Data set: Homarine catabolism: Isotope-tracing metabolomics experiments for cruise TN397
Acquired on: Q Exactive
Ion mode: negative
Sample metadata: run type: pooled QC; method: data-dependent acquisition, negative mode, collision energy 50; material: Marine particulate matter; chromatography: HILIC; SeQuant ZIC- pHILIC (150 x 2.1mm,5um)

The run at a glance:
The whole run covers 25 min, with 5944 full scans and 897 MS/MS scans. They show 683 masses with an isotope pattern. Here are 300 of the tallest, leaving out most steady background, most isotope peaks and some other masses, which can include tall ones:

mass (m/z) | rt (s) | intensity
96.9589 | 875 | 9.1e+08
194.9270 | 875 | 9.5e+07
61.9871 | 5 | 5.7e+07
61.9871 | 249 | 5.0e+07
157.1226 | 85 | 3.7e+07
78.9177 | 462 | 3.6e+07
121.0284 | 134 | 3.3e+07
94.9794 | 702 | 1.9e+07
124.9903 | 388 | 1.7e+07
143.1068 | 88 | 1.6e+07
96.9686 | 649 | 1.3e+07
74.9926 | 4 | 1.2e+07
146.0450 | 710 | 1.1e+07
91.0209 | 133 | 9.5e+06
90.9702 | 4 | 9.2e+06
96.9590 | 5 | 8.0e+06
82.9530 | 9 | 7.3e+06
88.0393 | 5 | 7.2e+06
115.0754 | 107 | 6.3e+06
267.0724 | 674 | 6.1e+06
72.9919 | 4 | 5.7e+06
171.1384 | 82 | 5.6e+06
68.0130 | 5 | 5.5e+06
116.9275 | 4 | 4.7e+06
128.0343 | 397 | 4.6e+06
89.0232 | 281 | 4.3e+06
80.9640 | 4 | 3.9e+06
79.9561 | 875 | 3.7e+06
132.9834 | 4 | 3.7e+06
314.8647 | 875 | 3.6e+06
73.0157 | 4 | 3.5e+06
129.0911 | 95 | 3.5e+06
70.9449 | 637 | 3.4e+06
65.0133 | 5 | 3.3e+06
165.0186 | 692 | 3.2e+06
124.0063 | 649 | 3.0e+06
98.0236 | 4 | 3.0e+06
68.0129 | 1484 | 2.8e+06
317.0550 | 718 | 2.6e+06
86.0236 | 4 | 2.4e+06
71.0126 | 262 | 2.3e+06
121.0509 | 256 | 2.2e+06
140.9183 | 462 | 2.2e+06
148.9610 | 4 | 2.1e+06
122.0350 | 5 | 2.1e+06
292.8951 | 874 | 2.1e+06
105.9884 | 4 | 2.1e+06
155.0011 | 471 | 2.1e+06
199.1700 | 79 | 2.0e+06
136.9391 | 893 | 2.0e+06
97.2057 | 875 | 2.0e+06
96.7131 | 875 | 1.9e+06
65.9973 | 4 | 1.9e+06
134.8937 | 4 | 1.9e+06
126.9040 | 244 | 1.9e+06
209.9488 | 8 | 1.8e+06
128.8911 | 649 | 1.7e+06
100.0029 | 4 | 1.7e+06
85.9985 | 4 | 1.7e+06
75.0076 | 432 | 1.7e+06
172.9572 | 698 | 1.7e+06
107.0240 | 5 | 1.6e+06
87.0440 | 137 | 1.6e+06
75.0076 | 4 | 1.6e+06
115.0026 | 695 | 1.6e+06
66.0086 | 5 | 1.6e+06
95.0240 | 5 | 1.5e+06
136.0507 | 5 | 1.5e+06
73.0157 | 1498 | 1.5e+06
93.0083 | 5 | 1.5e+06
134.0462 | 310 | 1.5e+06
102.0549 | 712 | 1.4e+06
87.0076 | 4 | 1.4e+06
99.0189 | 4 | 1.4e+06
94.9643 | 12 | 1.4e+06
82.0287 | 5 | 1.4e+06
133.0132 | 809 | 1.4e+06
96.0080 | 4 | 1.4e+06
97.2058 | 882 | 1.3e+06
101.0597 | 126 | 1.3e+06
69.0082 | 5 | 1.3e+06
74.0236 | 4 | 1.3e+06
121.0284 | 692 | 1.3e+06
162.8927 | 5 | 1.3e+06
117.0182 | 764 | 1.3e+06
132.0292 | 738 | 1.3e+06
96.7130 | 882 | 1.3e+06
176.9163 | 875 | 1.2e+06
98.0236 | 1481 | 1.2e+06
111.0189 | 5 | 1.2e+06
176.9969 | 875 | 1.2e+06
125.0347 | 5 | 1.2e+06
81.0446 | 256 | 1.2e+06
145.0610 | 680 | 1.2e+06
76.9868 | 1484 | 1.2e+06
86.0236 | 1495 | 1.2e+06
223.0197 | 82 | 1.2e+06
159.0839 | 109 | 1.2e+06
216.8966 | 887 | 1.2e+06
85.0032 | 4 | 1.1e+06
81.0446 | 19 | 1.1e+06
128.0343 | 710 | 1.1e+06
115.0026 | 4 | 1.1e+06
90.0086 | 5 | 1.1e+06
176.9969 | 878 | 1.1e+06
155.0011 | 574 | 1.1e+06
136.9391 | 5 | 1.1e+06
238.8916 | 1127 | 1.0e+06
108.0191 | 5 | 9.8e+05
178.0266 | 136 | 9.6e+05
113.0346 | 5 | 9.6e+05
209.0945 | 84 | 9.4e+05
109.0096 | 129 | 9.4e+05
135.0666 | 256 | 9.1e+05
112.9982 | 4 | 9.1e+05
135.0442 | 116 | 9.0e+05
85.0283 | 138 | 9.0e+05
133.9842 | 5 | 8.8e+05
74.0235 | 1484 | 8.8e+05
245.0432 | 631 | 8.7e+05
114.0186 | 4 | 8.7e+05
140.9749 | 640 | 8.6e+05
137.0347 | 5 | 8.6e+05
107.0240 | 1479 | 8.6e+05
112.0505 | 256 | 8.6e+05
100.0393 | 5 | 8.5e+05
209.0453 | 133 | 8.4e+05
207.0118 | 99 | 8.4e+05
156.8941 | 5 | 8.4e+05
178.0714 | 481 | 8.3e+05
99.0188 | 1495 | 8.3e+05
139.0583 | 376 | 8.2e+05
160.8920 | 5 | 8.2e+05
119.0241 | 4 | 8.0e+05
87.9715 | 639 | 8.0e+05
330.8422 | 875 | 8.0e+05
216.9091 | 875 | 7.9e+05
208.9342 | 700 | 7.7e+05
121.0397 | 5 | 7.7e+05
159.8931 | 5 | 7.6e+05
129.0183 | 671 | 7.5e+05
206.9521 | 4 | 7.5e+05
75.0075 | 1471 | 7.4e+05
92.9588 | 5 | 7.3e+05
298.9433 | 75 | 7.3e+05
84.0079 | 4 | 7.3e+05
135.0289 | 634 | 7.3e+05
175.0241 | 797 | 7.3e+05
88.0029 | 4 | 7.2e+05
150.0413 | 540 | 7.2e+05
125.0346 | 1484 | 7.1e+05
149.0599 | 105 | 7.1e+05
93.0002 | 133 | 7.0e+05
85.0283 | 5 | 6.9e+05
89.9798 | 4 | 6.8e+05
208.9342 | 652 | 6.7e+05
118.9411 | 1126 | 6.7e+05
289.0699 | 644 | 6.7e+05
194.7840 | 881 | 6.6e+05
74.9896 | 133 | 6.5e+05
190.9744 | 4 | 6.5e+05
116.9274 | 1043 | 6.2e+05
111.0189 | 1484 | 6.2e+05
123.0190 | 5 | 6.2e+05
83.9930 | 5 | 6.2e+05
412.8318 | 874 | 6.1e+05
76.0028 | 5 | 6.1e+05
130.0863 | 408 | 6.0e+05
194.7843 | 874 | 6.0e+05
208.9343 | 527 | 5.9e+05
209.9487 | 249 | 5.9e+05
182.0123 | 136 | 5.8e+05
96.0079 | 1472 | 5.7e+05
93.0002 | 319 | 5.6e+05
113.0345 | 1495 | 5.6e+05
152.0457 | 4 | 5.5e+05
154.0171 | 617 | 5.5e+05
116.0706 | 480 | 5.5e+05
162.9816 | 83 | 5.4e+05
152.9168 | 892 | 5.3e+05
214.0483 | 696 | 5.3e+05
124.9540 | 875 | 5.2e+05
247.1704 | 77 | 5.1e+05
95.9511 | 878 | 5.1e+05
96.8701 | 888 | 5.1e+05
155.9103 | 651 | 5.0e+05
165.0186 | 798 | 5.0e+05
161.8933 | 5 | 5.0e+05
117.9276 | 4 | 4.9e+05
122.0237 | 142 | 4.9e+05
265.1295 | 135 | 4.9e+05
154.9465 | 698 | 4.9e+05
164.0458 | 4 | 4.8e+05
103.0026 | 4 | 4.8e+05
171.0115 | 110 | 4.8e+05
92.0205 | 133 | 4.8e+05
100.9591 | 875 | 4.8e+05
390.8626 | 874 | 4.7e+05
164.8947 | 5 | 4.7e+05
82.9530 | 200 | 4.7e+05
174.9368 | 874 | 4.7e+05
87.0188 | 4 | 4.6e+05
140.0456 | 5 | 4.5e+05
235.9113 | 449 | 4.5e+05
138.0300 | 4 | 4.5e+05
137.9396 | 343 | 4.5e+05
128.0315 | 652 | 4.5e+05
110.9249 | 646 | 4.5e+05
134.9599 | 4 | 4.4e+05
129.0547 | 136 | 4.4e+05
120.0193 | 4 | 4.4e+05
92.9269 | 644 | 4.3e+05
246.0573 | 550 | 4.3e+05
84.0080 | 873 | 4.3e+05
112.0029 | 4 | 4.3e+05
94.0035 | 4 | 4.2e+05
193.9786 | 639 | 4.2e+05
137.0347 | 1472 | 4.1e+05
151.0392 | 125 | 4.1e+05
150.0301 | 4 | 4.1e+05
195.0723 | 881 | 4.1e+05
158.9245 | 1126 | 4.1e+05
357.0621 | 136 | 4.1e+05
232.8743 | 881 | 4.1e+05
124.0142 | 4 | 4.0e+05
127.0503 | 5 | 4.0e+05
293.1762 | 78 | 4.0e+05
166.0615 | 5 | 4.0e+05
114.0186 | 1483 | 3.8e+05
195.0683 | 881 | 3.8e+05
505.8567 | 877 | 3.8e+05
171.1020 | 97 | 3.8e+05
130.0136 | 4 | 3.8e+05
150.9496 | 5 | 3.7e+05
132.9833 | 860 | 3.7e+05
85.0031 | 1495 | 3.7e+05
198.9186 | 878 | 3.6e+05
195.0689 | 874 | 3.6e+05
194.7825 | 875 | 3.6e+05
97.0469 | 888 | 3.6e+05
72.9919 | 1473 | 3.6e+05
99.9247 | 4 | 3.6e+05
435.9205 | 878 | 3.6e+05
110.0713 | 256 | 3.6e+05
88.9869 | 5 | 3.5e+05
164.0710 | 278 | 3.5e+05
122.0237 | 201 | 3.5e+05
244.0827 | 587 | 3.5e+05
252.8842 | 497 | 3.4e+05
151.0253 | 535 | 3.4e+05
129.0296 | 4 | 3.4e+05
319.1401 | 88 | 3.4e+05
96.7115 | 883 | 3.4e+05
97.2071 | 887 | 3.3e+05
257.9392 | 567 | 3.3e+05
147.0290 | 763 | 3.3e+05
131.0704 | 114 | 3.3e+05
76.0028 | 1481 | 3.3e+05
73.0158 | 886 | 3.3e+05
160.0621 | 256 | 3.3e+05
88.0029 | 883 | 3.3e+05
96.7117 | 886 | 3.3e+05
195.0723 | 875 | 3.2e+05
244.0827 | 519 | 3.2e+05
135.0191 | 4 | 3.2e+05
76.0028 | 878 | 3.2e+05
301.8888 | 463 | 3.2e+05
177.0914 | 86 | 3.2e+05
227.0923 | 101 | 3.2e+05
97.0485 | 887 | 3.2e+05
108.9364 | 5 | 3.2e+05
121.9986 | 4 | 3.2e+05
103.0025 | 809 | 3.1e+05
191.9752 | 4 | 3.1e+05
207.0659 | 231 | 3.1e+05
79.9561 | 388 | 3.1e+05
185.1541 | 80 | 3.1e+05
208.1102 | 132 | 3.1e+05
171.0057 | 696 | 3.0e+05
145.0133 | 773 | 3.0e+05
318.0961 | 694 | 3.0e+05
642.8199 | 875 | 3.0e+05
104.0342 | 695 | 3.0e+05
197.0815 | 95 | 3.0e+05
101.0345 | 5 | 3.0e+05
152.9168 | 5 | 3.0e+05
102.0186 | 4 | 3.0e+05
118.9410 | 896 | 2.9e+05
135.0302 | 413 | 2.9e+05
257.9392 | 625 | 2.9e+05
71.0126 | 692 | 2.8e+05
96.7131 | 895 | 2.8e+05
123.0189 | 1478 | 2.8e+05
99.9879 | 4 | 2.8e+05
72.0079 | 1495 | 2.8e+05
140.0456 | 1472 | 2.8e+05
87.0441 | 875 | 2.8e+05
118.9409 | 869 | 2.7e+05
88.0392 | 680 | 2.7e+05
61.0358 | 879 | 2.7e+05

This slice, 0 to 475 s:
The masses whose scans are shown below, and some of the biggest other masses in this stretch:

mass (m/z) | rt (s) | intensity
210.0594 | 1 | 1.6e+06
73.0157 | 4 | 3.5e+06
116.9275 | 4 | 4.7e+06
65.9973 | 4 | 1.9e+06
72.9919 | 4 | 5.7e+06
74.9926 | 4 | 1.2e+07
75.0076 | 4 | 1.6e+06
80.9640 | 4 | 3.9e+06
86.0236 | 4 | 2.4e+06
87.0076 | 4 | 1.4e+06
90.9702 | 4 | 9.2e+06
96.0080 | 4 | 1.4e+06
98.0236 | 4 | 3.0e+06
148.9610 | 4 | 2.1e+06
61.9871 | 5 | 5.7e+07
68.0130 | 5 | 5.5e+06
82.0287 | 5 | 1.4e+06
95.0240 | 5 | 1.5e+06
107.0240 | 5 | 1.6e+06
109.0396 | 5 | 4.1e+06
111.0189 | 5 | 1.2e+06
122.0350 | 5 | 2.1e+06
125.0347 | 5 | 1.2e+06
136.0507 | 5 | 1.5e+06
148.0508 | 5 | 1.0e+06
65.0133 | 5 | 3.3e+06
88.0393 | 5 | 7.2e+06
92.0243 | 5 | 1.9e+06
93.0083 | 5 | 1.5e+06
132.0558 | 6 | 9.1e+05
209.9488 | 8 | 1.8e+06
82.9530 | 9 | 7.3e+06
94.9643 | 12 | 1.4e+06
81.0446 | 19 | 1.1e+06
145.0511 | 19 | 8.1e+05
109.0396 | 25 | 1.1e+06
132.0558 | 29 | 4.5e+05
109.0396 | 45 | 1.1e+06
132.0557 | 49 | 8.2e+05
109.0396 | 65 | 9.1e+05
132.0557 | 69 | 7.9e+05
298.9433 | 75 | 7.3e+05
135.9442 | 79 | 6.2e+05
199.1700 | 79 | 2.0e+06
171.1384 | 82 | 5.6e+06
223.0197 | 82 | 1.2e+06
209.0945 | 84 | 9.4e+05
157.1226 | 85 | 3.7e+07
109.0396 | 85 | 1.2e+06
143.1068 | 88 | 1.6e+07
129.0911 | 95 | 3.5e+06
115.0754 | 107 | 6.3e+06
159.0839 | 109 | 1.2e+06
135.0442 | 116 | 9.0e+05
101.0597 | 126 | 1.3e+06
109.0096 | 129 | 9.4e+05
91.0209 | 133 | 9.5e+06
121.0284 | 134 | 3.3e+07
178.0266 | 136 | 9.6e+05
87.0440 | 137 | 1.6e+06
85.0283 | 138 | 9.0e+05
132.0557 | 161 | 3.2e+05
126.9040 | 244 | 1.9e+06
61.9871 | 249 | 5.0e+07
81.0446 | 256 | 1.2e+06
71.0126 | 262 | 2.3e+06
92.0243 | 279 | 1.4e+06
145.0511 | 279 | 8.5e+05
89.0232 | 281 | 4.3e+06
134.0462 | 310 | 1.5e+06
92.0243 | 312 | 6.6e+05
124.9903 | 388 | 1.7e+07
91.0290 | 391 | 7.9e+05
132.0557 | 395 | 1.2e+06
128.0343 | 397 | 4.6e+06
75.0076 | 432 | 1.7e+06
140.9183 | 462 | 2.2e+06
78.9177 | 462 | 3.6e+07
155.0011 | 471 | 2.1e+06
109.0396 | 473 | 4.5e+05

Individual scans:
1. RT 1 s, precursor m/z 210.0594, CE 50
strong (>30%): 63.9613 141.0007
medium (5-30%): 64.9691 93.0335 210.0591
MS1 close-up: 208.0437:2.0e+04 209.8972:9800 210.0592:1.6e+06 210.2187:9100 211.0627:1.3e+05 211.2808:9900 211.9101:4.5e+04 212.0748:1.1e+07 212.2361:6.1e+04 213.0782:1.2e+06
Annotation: Ion C10H12NO2S-, likely [M-H]- of C10H13NO2S; structure open.
Possible structures for C10H13NO2S [M-H]- (probability):
  N-(2-methylprop-2-enyl)benzenesulfonamide, C=C(C)CNS(=O)(=O)c1ccccc1 (38%)
  N-butylidenebenzenesulfonamide, CCCC=NS(=O)(=O)c1ccccc1 (8%)
  N-(2-methylcyclopropyl)benzenesulfonamide, CC1CC1NS(=O)(=O)c1ccccc1 (4%)
  something else (50%)
Peak assignments:
  64.9691 HO2S- (C10H11N lost)
  93.0335 C6H5O- (C4H7NOS lost)
  141.0007 C6H5O2S- (C4H7N lost)
  210.0591 C10H12NO2S- (precursor)

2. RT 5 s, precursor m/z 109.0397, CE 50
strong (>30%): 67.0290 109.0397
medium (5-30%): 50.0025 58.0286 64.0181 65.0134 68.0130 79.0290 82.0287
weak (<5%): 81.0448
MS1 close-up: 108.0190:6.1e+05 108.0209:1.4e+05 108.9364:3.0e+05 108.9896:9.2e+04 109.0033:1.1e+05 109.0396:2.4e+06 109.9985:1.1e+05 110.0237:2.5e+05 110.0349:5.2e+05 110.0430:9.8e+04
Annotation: Ion formula probably C5H5N2O-. This spectrum alone may not be enough to confirm it.
Peak assignments:
  50.0025 C3N- (C2H5NO lost)
  64.0181 C4H2N- (CH3NO lost)
  65.0134 C3HN2- (C2H4O lost)
  67.0290 C3H3N2- (C2H2O lost)
  68.0130 C3H2NO- (C2H3N lost)
  79.0290 C4H3N2- (CH2O lost)
  81.0448 C4H5N2- (CO lost)
  82.0287 C4H4NO- (HCN lost)
  109.0397 C5H5N2O- (precursor)

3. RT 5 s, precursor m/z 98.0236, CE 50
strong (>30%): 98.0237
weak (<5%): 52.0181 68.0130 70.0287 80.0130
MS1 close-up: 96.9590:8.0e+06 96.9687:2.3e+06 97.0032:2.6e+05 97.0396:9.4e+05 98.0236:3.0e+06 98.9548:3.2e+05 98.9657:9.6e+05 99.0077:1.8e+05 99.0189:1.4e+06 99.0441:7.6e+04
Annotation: The ion is C4H4NO2-.
Peak assignments:
  52.0181 C3H2N- (CH2O2 lost)
  68.0130 C3H2NO- (CH2O lost)
  70.0287 C3H4NO- (CO lost)
  80.0130 C4H2NO- (H2O lost)
  98.0237 C4H4NO2- (precursor)

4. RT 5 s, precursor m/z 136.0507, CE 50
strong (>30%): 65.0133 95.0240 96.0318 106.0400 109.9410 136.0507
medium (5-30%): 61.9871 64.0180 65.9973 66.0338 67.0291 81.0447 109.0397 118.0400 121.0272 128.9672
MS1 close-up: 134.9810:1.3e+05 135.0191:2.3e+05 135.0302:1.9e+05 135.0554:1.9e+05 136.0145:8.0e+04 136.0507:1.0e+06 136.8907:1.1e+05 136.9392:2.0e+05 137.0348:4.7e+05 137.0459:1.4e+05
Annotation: Ion formula probably C6H6N3O-. This spectrum alone may not be enough to confirm it.
Peak assignments:
  64.0180 C4H2N- (C2H4N2O lost)
  65.0133 C3HN2- (C3H5NO lost)
  65.9973 C3NO- (C3H6N2 lost)
  66.0338 C4H4N- (C2H2N2O lost)
  67.0291 C3H3N2- (C3H3NO lost)
  81.0447 C4H5N2- (C2HNO lost)
  95.0240 C4H3N2O- (C2H3N lost)
  96.0318 C4H4N2O-•
  106.0400 C5H4N3- (CH2O lost)
  109.0397 C5H5N2O- (HCN lost)
  118.0400 C6H4N3- (H2O lost)
  121.0272 C5H3N3O-•
  136.0507 C6H6N3O- (precursor)

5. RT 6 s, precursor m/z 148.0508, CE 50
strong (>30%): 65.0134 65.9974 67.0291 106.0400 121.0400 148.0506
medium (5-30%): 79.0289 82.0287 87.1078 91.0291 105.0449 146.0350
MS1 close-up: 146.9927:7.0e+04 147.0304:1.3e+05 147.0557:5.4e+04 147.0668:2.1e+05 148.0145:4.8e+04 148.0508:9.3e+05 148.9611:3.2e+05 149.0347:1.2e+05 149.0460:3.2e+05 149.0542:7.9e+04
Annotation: Ion C7H6N3O-, likely [M-H]- of C7H7N3O; structure open.
Possible structures for C7H7N3O [M-H]- (probability):
  4-amino-6-methyl-2-oxo-1H-pyridine-3-carbonitrile, Cc1cc(N)c(C#N)c(=O)[nH]1 (12%)
  something else (88%)
Peak assignments:
  65.0134 C3HN2- (C4H5NO lost)
  65.9974 C3NO- (C4H6N2 lost)
  67.0291 C3H3N2- (C4H3NO lost)
  79.0289 C4H3N2- (C3H3NO lost)
  82.0287 C4H4NO- (C3H2N2 lost)
  91.0291 C5H3N2- (C2H3NO lost)
  105.0449 C6H5N2- (HNCO lost)
  106.0400 C5H4N3- (C2H2O lost)
  121.0400 C6H5N2O- (HCN lost)
  148.0506 C7H6N3O- (precursor)

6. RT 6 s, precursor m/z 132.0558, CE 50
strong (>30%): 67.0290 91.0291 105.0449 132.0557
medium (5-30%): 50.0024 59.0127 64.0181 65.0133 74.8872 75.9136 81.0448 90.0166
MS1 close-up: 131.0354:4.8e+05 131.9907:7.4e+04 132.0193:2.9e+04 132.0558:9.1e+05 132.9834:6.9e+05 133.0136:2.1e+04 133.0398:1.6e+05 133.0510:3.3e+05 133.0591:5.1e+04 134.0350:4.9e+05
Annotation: Ion formula probably C7H6N3-. This spectrum alone may not be enough to confirm it.
Peak assignments:
  50.0024 C3N- (C4H6N2 lost)
  64.0181 C4H2N- (C3H4N2 lost)
  65.0133 C3HN2- (C4H5N lost)
  67.0290 C3H3N2- (C4H3N lost)
  91.0291 C5H3N2- (C2H3N lost)
  105.0449 C6H5N2- (HCN lost)
  132.0557 C7H6N3- (precursor)

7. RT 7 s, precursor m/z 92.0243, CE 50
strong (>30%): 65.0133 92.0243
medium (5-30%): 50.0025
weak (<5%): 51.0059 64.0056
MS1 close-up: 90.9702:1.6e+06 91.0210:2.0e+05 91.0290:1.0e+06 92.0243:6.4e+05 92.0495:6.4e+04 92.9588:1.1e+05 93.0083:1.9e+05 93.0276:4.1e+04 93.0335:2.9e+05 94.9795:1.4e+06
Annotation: Ion C4H2N3-, likely [M-H]- of C4H3N3; structure open.
Peak assignments:
  50.0025 C3N- (CH2N2 lost)
  65.0133 C3HN2- (HCN lost)
  92.0243 C4H2N3- (precursor)

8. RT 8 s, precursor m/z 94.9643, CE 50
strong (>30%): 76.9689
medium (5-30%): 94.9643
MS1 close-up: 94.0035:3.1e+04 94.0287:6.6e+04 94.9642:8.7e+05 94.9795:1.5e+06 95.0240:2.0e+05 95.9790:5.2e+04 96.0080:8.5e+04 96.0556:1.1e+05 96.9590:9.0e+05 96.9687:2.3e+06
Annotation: Reads as inorganic or metal-containing ion. A better scan would help confirm this. The spectrum may be mixed.

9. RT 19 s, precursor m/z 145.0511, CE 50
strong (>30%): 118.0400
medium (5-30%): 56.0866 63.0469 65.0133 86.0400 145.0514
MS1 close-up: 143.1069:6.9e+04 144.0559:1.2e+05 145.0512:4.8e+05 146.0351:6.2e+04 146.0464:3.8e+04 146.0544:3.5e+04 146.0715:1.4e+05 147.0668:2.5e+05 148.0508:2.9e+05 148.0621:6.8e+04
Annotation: Ion C7H5N4-, likely [M-H]- of C7H6N4; structure open. A better scan would help confirm this.
Peak assignments:
  65.0133 C3HN2- (C4H4N2 lost)
  118.0400 C6H4N3- (HCN lost)
  145.0514 C7H5N4- (precursor)

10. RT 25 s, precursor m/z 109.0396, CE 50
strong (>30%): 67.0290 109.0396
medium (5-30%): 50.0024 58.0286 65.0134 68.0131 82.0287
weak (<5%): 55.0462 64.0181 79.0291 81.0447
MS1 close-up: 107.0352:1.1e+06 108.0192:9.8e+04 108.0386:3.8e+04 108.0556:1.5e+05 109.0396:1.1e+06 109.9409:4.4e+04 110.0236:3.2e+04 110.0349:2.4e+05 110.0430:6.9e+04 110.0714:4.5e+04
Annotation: Ion formula probably C5H5N2O-. This spectrum alone may not be enough to confirm it.
Peak assignments:
  50.0024 C3N- (C2H5NO lost)
  64.0181 C4H2N- (CH3NO lost)
  65.0134 C3HN2- (C2H4O lost)
  67.0290 C3H3N2- (C2H2O lost)
  68.0131 C3H2NO- (C2H3N lost)
  81.0447 C4H5N2- (CO lost)
  82.0287 C4H4NO- (HCN lost)
  109.0396 C5H5N2O- (precursor)

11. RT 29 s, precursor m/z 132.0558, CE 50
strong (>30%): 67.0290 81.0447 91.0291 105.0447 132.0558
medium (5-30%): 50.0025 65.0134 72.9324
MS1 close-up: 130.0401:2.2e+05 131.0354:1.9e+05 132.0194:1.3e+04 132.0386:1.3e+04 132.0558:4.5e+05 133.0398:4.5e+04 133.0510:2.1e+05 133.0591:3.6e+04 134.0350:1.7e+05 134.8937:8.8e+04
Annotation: Ion formula probably C7H6N3-. This spectrum alone may not be enough to confirm it.
Peak assignments:
  50.0025 C3N- (C4H6N2 lost)
  65.0134 C3HN2- (C4H5N lost)
  67.0290 C3H3N2- (C4H3N lost)
  91.0291 C5H3N2- (C2H3N lost)
  105.0447 C6H5N2- (HCN lost)
  132.0558 C7H6N3- (precursor)

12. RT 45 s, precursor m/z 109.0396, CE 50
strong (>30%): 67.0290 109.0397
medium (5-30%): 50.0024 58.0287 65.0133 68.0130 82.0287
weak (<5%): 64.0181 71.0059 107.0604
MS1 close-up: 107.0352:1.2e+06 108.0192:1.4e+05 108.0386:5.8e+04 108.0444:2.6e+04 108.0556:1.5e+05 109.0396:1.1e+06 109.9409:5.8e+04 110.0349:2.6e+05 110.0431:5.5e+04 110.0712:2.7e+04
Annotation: Ion formula probably C5H5N2O-. This spectrum alone may not be enough to confirm it.
Peak assignments:
  50.0024 C3N- (C2H5NO lost)
  65.0133 C3HN2- (C2H4O lost)
  67.0290 C3H3N2- (C2H2O lost)
  68.0130 C3H2NO- (C2H3N lost)
  82.0287 C4H4NO- (HCN lost)
  109.0397 C5H5N2O- (precursor)

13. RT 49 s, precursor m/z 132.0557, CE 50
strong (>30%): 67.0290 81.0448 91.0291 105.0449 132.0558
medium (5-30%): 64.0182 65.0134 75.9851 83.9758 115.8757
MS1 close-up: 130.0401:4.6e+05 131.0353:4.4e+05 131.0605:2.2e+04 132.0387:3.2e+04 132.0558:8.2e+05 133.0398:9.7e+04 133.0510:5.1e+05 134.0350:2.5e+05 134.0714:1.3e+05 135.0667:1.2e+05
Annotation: Ion formula probably C7H6N3-. This spectrum alone may not be enough to confirm it.
Peak assignments:
  64.0182 C4H2N- (C3H4N2 lost)
  65.0134 C3HN2- (C4H5N lost)
  67.0290 C3H3N2- (C4H3N lost)
  91.0291 C5H3N2- (C2H3N lost)
  105.0449 C6H5N2- (HCN lost)
  132.0558 C7H6N3- (precursor)

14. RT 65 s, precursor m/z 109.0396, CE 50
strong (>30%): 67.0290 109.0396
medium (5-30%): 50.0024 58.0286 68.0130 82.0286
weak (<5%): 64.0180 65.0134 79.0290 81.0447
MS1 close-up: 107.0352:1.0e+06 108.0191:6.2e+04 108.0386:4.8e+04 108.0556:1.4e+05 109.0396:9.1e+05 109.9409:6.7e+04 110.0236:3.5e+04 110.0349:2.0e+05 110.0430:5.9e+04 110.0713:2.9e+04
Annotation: Ion formula probably C5H5N2O-. This spectrum alone may not be enough to confirm it.
Peak assignments:
  50.0024 C3N- (C2H5NO lost)
  67.0290 C3H3N2- (C2H2O lost)
  68.0130 C3H2NO- (C2H3N lost)
  82.0286 C4H4NO- (HCN lost)
  109.0396 C5H5N2O- (precursor)

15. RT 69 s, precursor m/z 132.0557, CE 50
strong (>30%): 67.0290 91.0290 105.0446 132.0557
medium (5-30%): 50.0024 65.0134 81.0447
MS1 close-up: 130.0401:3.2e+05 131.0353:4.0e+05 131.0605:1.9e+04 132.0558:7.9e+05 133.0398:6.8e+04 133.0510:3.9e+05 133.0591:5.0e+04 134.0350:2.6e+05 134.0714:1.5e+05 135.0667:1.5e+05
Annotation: Ion formula probably C7H6N3-. This spectrum alone may not be enough to confirm it.
Peak assignments:
  50.0024 C3N- (C4H6N2 lost)
  65.0134 C3HN2- (C4H5N lost)
  67.0290 C3H3N2- (C4H3N lost)
  91.0290 C5H3N2- (C2H3N lost)
  105.0446 C6H5N2- (HCN lost)
  132.0557 C7H6N3- (precursor)

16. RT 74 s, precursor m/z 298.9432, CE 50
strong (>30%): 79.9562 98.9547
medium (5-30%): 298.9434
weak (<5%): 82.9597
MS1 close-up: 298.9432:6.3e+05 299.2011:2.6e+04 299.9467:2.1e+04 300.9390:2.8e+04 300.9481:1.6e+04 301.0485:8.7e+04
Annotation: Reads as inorganic or metal-containing ion.

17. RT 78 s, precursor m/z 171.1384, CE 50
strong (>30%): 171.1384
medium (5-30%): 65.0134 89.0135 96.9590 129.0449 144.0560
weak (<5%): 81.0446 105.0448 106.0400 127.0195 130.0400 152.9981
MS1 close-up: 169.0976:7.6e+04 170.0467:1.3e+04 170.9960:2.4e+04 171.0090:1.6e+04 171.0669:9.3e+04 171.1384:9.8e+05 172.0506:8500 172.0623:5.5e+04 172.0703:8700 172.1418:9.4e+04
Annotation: The ion is C10H19O2-.

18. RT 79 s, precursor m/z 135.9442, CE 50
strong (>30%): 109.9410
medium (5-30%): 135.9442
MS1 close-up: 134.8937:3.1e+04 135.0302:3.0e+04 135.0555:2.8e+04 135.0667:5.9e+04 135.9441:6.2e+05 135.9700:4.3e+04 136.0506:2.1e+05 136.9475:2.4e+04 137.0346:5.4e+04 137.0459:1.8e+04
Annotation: Reads as inorganic or metal-containing ion.

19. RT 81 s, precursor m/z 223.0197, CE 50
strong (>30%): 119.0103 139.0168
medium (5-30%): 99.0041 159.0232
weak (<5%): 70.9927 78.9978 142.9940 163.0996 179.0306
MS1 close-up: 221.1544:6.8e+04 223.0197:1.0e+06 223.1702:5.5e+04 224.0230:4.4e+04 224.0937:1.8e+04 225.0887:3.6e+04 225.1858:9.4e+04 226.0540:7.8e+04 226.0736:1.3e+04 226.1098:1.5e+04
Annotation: Ion C6H5F6O2-, likely [M-H]- of C6H6F6O2; structure open.
Peak assignments:
  70.9927 C3FO-
  99.0041 C5HF2-
  119.0103 C5H2F3-
  139.0168 C5H3F4- (CH2F2O2 lost)
  159.0232 C5H4F5- (CHFO2 lost)

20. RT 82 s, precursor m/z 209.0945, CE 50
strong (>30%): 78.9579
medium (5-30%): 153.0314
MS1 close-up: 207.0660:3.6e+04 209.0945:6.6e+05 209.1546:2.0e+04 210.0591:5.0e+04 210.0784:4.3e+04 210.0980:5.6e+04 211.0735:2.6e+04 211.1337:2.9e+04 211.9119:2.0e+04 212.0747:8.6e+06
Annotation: Ion C8H18O4P-, likely [M-H]- of C8H19O4P; structure open. Likely class: Organic phosphoric acids and derivatives.
Possible structures for C8H19O4P [M-H]- (probability):
  Di-n-butyl phosphate, CCCCOP(=O)(O)OCCCC (36%)
  bis(2-methylpropyl) hydrogen phosphate, CC(C)COP(=O)(O)OCC(C)C (5%)
  ditert-butyl hydrogen phosphate, CC(C)(C)OP(=O)(O)OC(C)(C)C (4%)
  something else (55%)
Peak assignments:
  78.9579 O3P- (C8H18O lost)
  153.0314 C4H10O4P- (C4H8 lost)

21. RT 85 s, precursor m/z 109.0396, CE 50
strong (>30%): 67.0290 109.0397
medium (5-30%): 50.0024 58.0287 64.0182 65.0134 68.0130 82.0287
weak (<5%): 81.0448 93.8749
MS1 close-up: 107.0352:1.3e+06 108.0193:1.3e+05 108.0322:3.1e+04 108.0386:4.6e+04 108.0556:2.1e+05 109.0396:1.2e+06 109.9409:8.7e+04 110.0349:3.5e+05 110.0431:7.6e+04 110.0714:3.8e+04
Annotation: Ion C5H5N2O-, likely [M-H]- of C5H6N2O; structure open. A better scan would help confirm this.
Possible structures for C5H6N2O [M-H]- (probability):
  N-[(Z)-2-cyanoethenyl]acetamide, CC(=O)NC=CC#N (45%)
  N-(1-cyanoethenyl)acetamide, C=C(C#N)NC(C)=O (11%)
  1-Acetylimidazole, CC(=O)n1ccnc1 (3%)
  something else (41%)
Peak assignments:
  50.0024 C3N- (C2H5NO lost)
  64.0182 C4H2N- (CH3NO lost)
  65.0134 C3HN2- (C2H4O lost)
  67.0290 C3H3N2- (C2H2O lost)
  68.0130 C3H2NO- (C2H3N lost)
  82.0287 C4H4NO- (HCN lost)
  109.0397 C5H5N2O- (precursor)

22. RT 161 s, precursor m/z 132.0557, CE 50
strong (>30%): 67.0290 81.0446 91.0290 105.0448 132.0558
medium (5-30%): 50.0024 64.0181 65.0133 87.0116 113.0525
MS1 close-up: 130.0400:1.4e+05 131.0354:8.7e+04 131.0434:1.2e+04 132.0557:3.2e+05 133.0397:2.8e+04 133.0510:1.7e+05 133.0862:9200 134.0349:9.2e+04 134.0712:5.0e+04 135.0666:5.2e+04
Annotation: Ion formula probably C7H6N3-. This spectrum alone may not be enough to confirm it.
Peak assignments:
  50.0024 C3N- (C4H6N2 lost)
  64.0181 C4H2N- (C3H4N2 lost)
  65.0133 C3HN2- (C4H5N lost)
  67.0290 C3H3N2- (C4H3N lost)
  91.0290 C5H3N2- (C2H3N lost)
  105.0448 C6H5N2- (HCN lost)
  132.0558 C7H6N3- (precursor)

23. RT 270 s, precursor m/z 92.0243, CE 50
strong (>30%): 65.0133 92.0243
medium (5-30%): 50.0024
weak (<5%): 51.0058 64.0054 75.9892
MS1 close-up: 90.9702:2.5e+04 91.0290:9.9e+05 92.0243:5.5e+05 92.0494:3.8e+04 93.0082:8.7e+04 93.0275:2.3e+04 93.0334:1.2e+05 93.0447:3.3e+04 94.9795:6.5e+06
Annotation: Ion C4H2N3-, likely [M-H]- of C4H3N3; structure open. A better scan would help confirm this.
Peak assignments:
  50.0024 C3N- (CH2N2 lost)
  65.0133 C3HN2- (HCN lost)
  92.0243 C4H2N3- (precursor)

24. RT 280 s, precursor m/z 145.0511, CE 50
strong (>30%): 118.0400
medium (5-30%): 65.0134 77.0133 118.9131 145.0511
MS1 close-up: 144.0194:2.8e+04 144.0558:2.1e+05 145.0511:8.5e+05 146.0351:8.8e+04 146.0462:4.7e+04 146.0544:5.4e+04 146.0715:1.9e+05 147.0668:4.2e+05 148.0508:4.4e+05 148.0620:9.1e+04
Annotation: Ion C7H5N4-, likely [M-H]- of C7H6N4; structure open.
Peak assignments:
  65.0134 C3HN2- (C4H4N2 lost)
  77.0133 C4HN2- (C3H4N2 lost)
  118.0400 C6H4N3- (HCN lost)
  145.0511 C7H5N4- (precursor)

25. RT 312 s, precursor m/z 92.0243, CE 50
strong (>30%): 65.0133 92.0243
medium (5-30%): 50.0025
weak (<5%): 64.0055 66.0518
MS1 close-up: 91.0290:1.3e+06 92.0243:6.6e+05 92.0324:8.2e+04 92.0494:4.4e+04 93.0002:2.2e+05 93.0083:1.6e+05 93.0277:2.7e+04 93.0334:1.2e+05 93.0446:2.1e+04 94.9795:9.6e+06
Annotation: Ion C4H2N3-, likely [M-H]- of C4H3N3; structure open.
Peak assignments:
  50.0025 C3N- (CH2N2 lost)
  65.0133 C3HN2- (HCN lost)
  92.0243 C4H2N3- (precursor)

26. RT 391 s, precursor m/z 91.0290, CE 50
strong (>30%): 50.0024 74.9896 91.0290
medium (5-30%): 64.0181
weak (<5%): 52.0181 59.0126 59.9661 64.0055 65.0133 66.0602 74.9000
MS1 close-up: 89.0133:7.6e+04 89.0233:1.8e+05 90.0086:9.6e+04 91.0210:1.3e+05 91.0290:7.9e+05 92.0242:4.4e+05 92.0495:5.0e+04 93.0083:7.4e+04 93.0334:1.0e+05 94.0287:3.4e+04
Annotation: Ion C5H3N2-, likely [M-H]- of C5H4N2; structure open.
Possible structures for C5H4N2 [M-H]- (probability):
  Pyrrole-2-carbonitrile, N#Cc1ccc[nH]1 (18%)
  1H-pyrrole-3-carbonitrile, N#Cc1cc[nH]c1 (6%)
  pent-2-enedinitrile, N#CC=CCC#N (3%)
  something else (73%)
Peak assignments:
  50.0024 C3N- (C2H3N lost)
  64.0181 C4H2N- (HCN lost)
  65.0133 C3HN2- (C2H2 lost)
  91.0290 C5H3N2- (precursor)

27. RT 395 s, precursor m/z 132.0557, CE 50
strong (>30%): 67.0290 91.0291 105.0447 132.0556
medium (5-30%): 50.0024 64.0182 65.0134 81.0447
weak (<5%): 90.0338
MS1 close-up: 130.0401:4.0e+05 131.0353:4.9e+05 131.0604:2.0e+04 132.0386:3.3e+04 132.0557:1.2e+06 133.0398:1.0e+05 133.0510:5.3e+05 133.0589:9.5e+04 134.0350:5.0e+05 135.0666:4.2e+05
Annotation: Ion formula probably C7H6N3-. This spectrum alone may not be enough to confirm it.
Peak assignments:
  50.0024 C3N- (C4H6N2 lost)
  64.0182 C4H2N- (C3H4N2 lost)
  65.0134 C3HN2- (C4H5N lost)
  67.0290 C3H3N2- (C4H3N lost)
  90.0338 C6H4N- (CH2N2 lost)
  91.0291 C5H3N2- (C2H3N lost)
  105.0447 C6H5N2- (HCN lost)
  132.0556 C7H6N3- (precursor)

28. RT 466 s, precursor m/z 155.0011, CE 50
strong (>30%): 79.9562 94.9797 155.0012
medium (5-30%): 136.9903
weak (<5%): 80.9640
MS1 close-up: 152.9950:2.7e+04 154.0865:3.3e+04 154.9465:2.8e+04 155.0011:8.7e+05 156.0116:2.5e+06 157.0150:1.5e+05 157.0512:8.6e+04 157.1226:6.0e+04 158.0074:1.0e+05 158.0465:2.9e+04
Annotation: The ion is C3H7O5S-.
Peak assignments:
  94.9797 CH3O3S- (C2H4O2 lost)
  136.9903 C3H5O4S- (H2O lost)
  155.0012 C3H7O5S- (precursor)

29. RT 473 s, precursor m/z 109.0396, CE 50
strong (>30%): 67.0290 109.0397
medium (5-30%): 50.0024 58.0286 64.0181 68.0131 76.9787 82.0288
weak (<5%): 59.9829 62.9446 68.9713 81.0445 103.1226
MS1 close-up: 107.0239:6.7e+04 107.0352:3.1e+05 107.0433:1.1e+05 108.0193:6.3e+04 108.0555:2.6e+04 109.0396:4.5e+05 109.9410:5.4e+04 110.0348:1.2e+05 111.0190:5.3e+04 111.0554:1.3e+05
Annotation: Ion C5H5N2O-, likely [M-H]- of C5H6N2O; structure open.
Possible structures for C5H6N2O [M-H]- (probability):
  N-[(Z)-2-cyanoethenyl]acetamide, CC(=O)NC=CC#N (30%)
  N-(1-cyanoethenyl)acetamide, C=C(C#N)NC(C)=O (12%)
  1-Acetylimidazole, CC(=O)n1ccnc1 (4%)
  something else (54%)
Peak assignments:
  50.0024 C3N- (C2H5NO lost)
  64.0181 C4H2N- (CH3NO lost)
  67.0290 C3H3N2- (C2H2O lost)
  68.0131 C3H2NO- (C2H3N lost)
  81.0445 C4H5N2- (CO lost)
  82.0288 C4H4NO- (HCN lost)
  109.0397 C5H5N2O- (precursor)

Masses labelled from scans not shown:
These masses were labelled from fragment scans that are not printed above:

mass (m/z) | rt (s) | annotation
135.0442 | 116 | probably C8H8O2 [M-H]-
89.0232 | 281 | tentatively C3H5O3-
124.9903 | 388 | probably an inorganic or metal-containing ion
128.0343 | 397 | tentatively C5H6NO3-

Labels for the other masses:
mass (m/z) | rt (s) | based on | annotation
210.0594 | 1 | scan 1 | probably C10H13NO2S [M-H]-
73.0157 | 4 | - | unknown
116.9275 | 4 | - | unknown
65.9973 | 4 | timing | probably an in-source fragment of the molecule that gives 136.0507 (tentatively C6H6N3O-)
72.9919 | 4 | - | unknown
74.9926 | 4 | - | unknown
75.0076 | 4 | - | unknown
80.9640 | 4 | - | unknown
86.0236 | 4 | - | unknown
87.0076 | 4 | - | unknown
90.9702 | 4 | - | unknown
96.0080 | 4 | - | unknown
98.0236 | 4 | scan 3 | C4H4NO2-
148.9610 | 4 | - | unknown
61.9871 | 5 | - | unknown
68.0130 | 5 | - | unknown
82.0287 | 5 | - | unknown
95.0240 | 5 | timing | probably an in-source fragment of the molecule that gives 136.0507 (tentatively C6H6N3O-)
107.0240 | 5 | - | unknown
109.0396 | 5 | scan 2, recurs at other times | tentatively C5H5N2O- (perhaps background, or a peak's tail)
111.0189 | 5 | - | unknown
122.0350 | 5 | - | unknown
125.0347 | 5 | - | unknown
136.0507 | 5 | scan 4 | tentatively C6H6N3O-
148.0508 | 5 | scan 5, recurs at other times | probably C7H7N3O [M-H]- (perhaps background, or a peak's tail)
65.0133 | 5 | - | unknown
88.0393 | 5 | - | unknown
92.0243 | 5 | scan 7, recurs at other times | probably C4H3N3 [M-H]- (perhaps background, or a peak's tail)
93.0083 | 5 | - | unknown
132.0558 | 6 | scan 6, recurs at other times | tentatively C7H6N3- (perhaps background, or a peak's tail)
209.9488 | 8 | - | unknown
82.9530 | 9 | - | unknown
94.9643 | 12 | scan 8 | probably an inorganic or metal-containing ion
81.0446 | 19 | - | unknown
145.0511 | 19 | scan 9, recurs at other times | probably C7H6N4 [M-H]- (perhaps background, or a peak's tail)
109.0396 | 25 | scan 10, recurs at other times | tentatively C5H5N2O- (perhaps background, or a peak's tail)
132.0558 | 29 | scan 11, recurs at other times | tentatively C7H6N3- (perhaps background, or a peak's tail)
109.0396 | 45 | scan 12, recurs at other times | tentatively C5H5N2O- (perhaps background, or a peak's tail)
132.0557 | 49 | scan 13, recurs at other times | tentatively C7H6N3- (perhaps background, or a peak's tail)
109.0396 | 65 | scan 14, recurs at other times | tentatively C5H5N2O- (perhaps background, or a peak's tail)
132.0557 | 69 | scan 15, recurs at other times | tentatively C7H6N3- (perhaps background, or a peak's tail)
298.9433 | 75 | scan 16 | probably an inorganic or metal-containing ion
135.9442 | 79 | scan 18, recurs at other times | probably an inorganic or metal-containing ion (perhaps background, or a peak's tail)
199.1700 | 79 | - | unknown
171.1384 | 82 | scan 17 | probably C10H19O2-
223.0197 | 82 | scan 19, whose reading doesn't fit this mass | unknown
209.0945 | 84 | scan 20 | probably C8H19O4P [M-H]-
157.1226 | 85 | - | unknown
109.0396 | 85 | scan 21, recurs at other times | probably C5H6N2O [M-H]- (perhaps background, or a peak's tail)
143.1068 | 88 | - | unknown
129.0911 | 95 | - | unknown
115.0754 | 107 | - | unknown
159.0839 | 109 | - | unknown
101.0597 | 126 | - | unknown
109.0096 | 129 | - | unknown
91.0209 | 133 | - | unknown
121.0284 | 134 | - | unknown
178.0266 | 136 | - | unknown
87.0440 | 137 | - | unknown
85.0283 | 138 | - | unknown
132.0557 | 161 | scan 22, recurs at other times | tentatively C7H6N3- (perhaps background, or a peak's tail)
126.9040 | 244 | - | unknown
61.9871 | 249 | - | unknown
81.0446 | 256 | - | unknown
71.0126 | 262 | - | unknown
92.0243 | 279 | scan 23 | probably C4H3N3 [M-H]-
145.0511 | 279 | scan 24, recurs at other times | probably C7H6N4 [M-H]- (perhaps background, or a peak's tail)
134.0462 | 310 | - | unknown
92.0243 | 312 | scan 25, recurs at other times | probably C4H3N3 [M-H]- (perhaps background, or a peak's tail)
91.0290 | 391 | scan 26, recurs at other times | probably C5H4N2 [M-H]- (perhaps background, or a peak's tail)
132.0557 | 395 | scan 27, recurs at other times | tentatively C7H6N3- (perhaps background, or a peak's tail)
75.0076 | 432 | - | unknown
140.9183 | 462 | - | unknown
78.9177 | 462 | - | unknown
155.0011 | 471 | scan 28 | C3H7O5S-
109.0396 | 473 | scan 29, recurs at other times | probably C5H6N2O [M-H]- (perhaps background, or a peak's tail)